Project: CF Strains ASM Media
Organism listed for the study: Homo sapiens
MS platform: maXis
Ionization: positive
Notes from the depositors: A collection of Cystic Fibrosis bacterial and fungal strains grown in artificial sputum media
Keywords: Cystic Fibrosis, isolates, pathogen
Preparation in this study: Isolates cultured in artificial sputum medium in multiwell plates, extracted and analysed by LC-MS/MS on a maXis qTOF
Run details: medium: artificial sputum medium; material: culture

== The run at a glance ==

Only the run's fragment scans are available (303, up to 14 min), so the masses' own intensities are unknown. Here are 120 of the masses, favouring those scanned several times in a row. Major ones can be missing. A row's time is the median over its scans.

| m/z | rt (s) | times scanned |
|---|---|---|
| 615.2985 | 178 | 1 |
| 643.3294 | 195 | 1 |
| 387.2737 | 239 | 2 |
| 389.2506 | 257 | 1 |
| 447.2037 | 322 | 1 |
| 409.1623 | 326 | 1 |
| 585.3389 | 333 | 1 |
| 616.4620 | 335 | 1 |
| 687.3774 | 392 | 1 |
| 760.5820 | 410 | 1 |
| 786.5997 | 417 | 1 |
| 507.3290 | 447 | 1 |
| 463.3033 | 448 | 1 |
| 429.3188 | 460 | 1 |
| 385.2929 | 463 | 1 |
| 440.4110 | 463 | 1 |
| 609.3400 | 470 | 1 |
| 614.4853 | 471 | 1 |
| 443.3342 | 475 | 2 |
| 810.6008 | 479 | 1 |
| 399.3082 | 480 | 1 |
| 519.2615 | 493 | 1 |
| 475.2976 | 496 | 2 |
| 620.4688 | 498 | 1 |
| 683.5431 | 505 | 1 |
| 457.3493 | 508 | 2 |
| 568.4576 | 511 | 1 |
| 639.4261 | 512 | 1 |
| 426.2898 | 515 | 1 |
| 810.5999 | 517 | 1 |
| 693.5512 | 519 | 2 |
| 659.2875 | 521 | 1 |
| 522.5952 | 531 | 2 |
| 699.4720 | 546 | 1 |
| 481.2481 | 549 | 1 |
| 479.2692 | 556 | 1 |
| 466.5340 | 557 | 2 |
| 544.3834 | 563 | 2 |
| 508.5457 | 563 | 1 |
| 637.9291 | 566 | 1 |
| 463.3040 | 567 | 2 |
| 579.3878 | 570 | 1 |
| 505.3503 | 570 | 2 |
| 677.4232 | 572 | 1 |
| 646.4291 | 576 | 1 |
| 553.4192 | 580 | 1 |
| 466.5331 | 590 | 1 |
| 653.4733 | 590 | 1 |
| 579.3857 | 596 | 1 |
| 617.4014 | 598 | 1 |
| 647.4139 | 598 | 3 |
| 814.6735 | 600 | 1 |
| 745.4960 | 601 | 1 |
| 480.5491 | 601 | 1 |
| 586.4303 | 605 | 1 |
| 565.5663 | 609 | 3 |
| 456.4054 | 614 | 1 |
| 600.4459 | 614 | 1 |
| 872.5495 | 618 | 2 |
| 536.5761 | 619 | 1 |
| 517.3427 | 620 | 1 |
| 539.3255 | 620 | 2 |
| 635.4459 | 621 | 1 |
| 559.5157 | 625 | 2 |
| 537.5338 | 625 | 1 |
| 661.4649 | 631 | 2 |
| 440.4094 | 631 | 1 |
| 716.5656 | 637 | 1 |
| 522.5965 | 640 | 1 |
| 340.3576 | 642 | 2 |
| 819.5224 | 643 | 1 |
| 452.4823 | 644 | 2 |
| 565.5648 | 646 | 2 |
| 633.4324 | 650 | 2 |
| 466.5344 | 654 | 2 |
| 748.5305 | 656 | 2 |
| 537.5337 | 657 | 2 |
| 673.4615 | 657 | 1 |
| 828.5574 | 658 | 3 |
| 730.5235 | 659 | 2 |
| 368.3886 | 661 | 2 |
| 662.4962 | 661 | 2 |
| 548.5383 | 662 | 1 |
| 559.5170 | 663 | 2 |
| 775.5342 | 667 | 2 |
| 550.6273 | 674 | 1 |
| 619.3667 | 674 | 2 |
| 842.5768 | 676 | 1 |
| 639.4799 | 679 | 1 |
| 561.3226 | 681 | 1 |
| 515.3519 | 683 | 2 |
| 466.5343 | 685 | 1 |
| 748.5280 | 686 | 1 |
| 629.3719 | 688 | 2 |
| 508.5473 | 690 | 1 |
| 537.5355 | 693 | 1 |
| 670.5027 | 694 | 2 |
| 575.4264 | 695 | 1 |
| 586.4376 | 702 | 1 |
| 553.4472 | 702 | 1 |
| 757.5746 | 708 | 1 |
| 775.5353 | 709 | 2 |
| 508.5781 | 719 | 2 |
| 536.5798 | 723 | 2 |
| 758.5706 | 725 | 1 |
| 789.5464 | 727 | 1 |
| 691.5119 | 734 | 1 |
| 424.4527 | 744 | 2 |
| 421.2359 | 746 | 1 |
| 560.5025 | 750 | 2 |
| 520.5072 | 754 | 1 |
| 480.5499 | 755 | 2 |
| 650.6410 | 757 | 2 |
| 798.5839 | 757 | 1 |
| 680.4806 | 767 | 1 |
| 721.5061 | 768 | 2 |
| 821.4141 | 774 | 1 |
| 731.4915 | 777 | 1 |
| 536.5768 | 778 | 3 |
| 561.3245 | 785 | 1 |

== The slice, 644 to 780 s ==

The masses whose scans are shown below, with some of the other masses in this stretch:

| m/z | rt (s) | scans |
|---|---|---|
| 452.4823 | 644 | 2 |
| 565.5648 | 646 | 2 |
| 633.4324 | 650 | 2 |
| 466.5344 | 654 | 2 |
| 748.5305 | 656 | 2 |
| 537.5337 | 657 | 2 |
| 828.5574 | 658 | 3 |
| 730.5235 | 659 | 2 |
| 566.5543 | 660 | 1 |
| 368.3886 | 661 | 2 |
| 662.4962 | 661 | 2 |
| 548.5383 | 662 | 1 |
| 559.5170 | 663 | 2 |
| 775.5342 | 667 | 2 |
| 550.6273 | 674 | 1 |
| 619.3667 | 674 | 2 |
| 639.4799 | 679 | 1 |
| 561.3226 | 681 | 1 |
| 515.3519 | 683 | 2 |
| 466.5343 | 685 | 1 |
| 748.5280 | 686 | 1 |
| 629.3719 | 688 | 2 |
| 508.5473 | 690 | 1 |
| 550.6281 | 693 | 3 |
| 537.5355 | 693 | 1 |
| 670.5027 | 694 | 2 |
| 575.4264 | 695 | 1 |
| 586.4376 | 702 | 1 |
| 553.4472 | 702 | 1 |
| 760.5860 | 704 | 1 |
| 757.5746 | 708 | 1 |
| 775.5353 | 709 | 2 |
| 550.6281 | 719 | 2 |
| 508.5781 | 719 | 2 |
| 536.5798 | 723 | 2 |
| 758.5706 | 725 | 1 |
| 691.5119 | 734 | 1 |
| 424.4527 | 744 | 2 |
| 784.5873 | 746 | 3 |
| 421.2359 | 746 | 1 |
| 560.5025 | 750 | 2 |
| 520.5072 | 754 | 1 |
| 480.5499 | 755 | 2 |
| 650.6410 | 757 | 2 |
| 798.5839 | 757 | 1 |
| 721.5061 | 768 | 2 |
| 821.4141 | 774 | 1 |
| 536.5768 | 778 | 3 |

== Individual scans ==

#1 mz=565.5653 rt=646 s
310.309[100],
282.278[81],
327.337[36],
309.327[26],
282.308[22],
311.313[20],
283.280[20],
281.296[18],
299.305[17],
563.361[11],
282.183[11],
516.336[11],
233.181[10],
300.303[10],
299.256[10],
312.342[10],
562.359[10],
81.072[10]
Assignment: Ion formula probably C36H73N2O2+.
Fragment ions: 327.337 = C20H43N2O+; 310.309 = C20H40NO+; 309.327 = C20H41N2+; 299.305 = C18H39N2O+; 282.278 = C18H36NO+; 281.296 = C18H37N2+
Candidates for C36H72N2O2 [M+H]+, with the chance of each: N-[2-(hexadecanoylamino)ethyl]octadecanamide, CCCCCCCCCCCCCCCCCC(=O)NCCNC(=O)CCCCCCCCCCCCCCC: 0.18; N-[4-(hexadecanoylamino)butyl]hexadecanamide, CCCCCCCCCCCCCCCC(=O)NCCCCNC(=O)CCCCCCCCCCCCCCC: 0.10; none of these: 0.72

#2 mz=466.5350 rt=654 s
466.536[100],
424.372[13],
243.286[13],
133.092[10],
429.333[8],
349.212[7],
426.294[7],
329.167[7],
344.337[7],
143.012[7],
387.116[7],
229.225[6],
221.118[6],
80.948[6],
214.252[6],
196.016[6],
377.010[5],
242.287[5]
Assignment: Ion formula probably C32H68N+.

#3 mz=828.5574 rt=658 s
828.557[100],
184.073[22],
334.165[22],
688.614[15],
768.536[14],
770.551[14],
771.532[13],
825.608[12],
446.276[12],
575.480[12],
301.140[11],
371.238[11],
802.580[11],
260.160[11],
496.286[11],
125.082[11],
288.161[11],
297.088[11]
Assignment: PC 40:9, C48H78NO8P, [M+H]+; phosphatidylcholine by its class-specific fragments. Only the total of carbons and double bonds is known.
Fragment ions: 828.557 = C48H79NO8P+ (precursor); 771.532 = C46H76O7P+; 768.536 = C46H75NO6P+; 496.286 = C26H43NO6P+; 301.140 = C11H26O7P+; 297.088 = C14H18O5P+; 288.161 = C17H22NO3+; 184.073 = C5H15NO4P+

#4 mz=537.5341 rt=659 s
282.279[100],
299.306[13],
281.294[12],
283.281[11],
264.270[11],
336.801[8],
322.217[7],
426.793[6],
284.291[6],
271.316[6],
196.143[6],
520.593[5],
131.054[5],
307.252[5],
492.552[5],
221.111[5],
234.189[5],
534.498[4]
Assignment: Ion formula probably C34H69N2O2+.
Fragment ions: 299.306 = C18H39N2O+; 282.279 = C18H36NO+; 281.294 = C18H37N2+; 264.270 = C18H34N+
Candidates for C34H68N2O2 [M+H]+, with the chance of each: N-[2-(hexadecanoylamino)ethyl]hexadecanamide, CCCCCCCCCCCCCCCC(=O)NCCNC(=O)CCCCCCCCCCCCCCC: 0.38; none of these: 0.62

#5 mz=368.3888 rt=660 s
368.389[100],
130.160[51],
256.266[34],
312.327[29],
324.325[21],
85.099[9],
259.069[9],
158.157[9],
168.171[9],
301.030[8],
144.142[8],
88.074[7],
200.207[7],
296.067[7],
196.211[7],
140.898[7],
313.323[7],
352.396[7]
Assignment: Composition C24H50NO+; not identified further.

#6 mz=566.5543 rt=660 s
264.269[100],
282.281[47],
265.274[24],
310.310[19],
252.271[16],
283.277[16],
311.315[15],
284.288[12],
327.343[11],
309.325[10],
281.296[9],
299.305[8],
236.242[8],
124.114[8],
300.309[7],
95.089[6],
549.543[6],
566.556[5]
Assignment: Fragments are those of a ceramide. Mass fits Cer 18:1;O2/18:0, C36H71NO3, as [M+H]+.
Fragment ions: 566.556 = C36H72NO3+ (precursor); 310.310 = C20H40NO+; 282.281 = C18H36NO+; 264.269 = C18H34N+

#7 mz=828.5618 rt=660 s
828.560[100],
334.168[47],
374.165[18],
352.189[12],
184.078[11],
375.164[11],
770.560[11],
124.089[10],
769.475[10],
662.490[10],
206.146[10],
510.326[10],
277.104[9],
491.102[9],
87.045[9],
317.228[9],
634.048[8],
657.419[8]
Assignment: Low-mass fragments fit 87.045 C4H7O2+.

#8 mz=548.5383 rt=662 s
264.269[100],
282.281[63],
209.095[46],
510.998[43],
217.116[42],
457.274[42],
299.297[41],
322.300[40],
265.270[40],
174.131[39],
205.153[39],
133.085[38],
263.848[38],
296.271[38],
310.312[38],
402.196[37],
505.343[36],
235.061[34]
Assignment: Cer 18:1;O2/18:0, C36H71NO3, [M+H-H2O]+; ceramide by its class-specific fragments.
Fragment ions: 310.312 = C20H40NO+; 282.281 = C18H36NO+; 264.269 = C18H34N+

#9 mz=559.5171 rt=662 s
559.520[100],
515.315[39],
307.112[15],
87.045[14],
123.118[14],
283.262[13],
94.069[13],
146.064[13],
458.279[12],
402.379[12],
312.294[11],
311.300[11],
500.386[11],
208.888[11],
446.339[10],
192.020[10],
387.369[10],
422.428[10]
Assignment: Low-mass fragments fit 123.118 C9H15+, 87.045 C4H7O2+.

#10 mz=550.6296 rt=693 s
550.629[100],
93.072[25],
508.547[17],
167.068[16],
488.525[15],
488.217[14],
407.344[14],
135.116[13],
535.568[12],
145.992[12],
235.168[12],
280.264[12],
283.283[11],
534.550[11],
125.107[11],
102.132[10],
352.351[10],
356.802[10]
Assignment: Low-mass fragments fit 125.107 C7H13N2+.

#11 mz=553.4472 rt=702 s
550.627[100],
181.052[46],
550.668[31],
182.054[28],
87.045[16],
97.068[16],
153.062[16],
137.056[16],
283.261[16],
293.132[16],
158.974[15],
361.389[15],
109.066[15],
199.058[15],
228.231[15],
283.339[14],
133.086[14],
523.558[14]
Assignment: Low-mass fragments fit 109.066 C7H9O+, 87.045 C4H7O2+.

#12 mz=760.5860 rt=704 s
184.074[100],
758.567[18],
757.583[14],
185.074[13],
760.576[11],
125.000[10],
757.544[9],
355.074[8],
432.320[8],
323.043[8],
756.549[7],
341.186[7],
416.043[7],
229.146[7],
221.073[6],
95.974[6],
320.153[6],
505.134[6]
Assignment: [M+H]+ of PC 34:1, C42H82NO8P (rule-based lipid annotation).
Fragment ions: 341.186 = C18H30O4P+; 184.074 = C5H15NO4P+; 125.000 = C2H6O4P+

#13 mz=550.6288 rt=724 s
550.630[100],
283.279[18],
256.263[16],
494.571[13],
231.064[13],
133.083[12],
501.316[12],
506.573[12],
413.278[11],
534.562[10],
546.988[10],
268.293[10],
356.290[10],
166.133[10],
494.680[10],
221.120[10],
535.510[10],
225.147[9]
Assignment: Ion formula probably C38H80N+. Some main peaks are unassigned, so the spectrum may be mixed.

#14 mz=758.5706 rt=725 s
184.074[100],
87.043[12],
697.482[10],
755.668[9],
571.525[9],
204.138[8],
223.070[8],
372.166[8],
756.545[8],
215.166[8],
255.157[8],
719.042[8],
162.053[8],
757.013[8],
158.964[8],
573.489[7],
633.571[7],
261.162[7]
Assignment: Ion C42H81NO8P+, likely [M+H]+ of C42H80NO8P; structure open. Likely class: Glycerophospholipids.
Fragment ions: 573.489 = C37H65O4+; 255.157 = C14H23O4+; 204.138 = C13H18NO+; 184.074 = C5H15NO4P+; 87.043 = C4H7O2+

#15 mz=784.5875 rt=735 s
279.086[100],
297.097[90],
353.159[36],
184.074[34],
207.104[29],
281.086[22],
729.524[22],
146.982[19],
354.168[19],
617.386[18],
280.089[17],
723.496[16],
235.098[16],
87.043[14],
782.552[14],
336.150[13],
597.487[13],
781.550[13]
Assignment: Ion formula probably C44H83NO8P+.

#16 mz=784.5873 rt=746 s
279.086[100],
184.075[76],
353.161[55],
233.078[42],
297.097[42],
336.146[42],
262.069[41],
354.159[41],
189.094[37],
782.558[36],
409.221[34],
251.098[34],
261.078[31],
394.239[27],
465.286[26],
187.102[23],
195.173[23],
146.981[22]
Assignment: Ion formula probably C44H83NO8P+.

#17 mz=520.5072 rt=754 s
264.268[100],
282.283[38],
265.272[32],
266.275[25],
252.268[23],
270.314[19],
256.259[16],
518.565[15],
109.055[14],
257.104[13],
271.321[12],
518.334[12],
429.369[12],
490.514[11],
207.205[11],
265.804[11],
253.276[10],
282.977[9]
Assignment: Lipid: Cer 18:1;O2/16:0 (C34H67NO3, [M+H-H2O]+). Double-bond positions are not determined.
Fragment ions: 270.314 = C18H40N+; 264.268 = C18H34N+; 252.268 = C17H34N+

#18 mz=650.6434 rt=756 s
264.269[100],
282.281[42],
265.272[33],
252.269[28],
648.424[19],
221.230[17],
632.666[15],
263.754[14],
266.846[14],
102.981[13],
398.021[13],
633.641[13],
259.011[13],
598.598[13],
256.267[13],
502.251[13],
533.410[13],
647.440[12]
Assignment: Cer 18:1;O2/24:0, C42H83NO3, [M+H]+; ceramide by its class-specific fragments.
Fragment ions: 282.281 = C18H36NO+; 264.269 = C18H34N+; 252.269 = C17H34N+

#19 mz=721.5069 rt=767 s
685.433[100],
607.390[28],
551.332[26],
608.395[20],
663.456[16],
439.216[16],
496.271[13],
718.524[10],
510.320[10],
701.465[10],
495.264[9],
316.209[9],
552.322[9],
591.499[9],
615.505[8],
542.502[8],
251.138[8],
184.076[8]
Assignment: Ion formula probably C44H70N2O4P+. This ion alone may not settle the call. Some main peaks are unassigned, so the spectrum may be mixed.

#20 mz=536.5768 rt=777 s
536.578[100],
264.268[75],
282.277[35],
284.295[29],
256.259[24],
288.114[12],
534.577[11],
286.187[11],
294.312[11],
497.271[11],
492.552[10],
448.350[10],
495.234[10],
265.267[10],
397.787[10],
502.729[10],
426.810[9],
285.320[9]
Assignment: Ion formula probably C36H74NO+.

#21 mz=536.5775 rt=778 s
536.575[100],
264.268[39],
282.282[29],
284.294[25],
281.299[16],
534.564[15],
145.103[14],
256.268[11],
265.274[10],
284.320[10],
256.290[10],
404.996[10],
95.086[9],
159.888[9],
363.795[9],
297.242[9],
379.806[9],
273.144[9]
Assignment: Ion formula probably C36H74NO+. This scan alone may not settle the call.

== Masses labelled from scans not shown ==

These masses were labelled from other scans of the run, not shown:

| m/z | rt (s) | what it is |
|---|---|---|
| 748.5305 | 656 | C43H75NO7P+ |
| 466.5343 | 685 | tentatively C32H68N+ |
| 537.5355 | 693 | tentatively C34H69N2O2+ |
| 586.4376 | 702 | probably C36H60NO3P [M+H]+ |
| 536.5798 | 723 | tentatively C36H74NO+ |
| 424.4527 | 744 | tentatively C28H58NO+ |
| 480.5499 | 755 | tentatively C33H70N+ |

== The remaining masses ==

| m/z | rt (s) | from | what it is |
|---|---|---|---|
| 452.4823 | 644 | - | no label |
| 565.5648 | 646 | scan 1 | tentatively C36H73N2O2+ |
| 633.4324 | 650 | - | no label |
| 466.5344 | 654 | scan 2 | tentatively C32H68N+ |
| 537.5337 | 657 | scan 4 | tentatively C34H69N2O2+ |
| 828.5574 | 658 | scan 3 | PC 40:9, C48H78NO8P [M+H]+ |
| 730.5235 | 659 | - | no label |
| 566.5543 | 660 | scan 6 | Cer 18:1;O2/18:0, C36H71NO3 [M+H]+ |
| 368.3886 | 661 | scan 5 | probably C24H50NO+ |
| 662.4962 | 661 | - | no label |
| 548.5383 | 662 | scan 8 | Cer 18:1;O2/18:0, C36H71NO3 [M+H-H2O]+ |
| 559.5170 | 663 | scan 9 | no label |
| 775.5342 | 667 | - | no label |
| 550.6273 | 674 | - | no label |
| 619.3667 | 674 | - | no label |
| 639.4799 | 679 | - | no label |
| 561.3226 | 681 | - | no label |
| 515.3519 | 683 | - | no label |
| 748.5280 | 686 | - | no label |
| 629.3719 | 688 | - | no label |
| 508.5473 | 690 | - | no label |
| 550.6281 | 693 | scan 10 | no label |
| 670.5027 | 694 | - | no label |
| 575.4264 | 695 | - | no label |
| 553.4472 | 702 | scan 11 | no label |
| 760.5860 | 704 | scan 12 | PC 34:1, C42H82NO8P [M+H]+ |
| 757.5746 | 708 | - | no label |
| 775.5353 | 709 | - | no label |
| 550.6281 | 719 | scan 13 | tentatively C38H80N+ (the spectrum may be mixed) |
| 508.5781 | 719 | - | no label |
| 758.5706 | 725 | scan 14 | probably C42H80NO8P [M+H]+ |
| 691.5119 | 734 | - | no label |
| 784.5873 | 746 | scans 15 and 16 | tentatively C44H83NO8P+ |
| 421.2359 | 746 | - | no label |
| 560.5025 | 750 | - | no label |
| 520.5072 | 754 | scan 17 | Cer 18:1;O2/16:0, C34H67NO3 [M+H-H2O]+ |
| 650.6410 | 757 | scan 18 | Cer 18:1;O2/24:0, C42H83NO3 [M+H]+ |
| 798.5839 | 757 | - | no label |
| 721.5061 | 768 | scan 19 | tentatively C44H70N2O4P+ (the spectrum may be mixed) |
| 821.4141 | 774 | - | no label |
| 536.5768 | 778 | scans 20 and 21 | tentatively C36H74NO+ |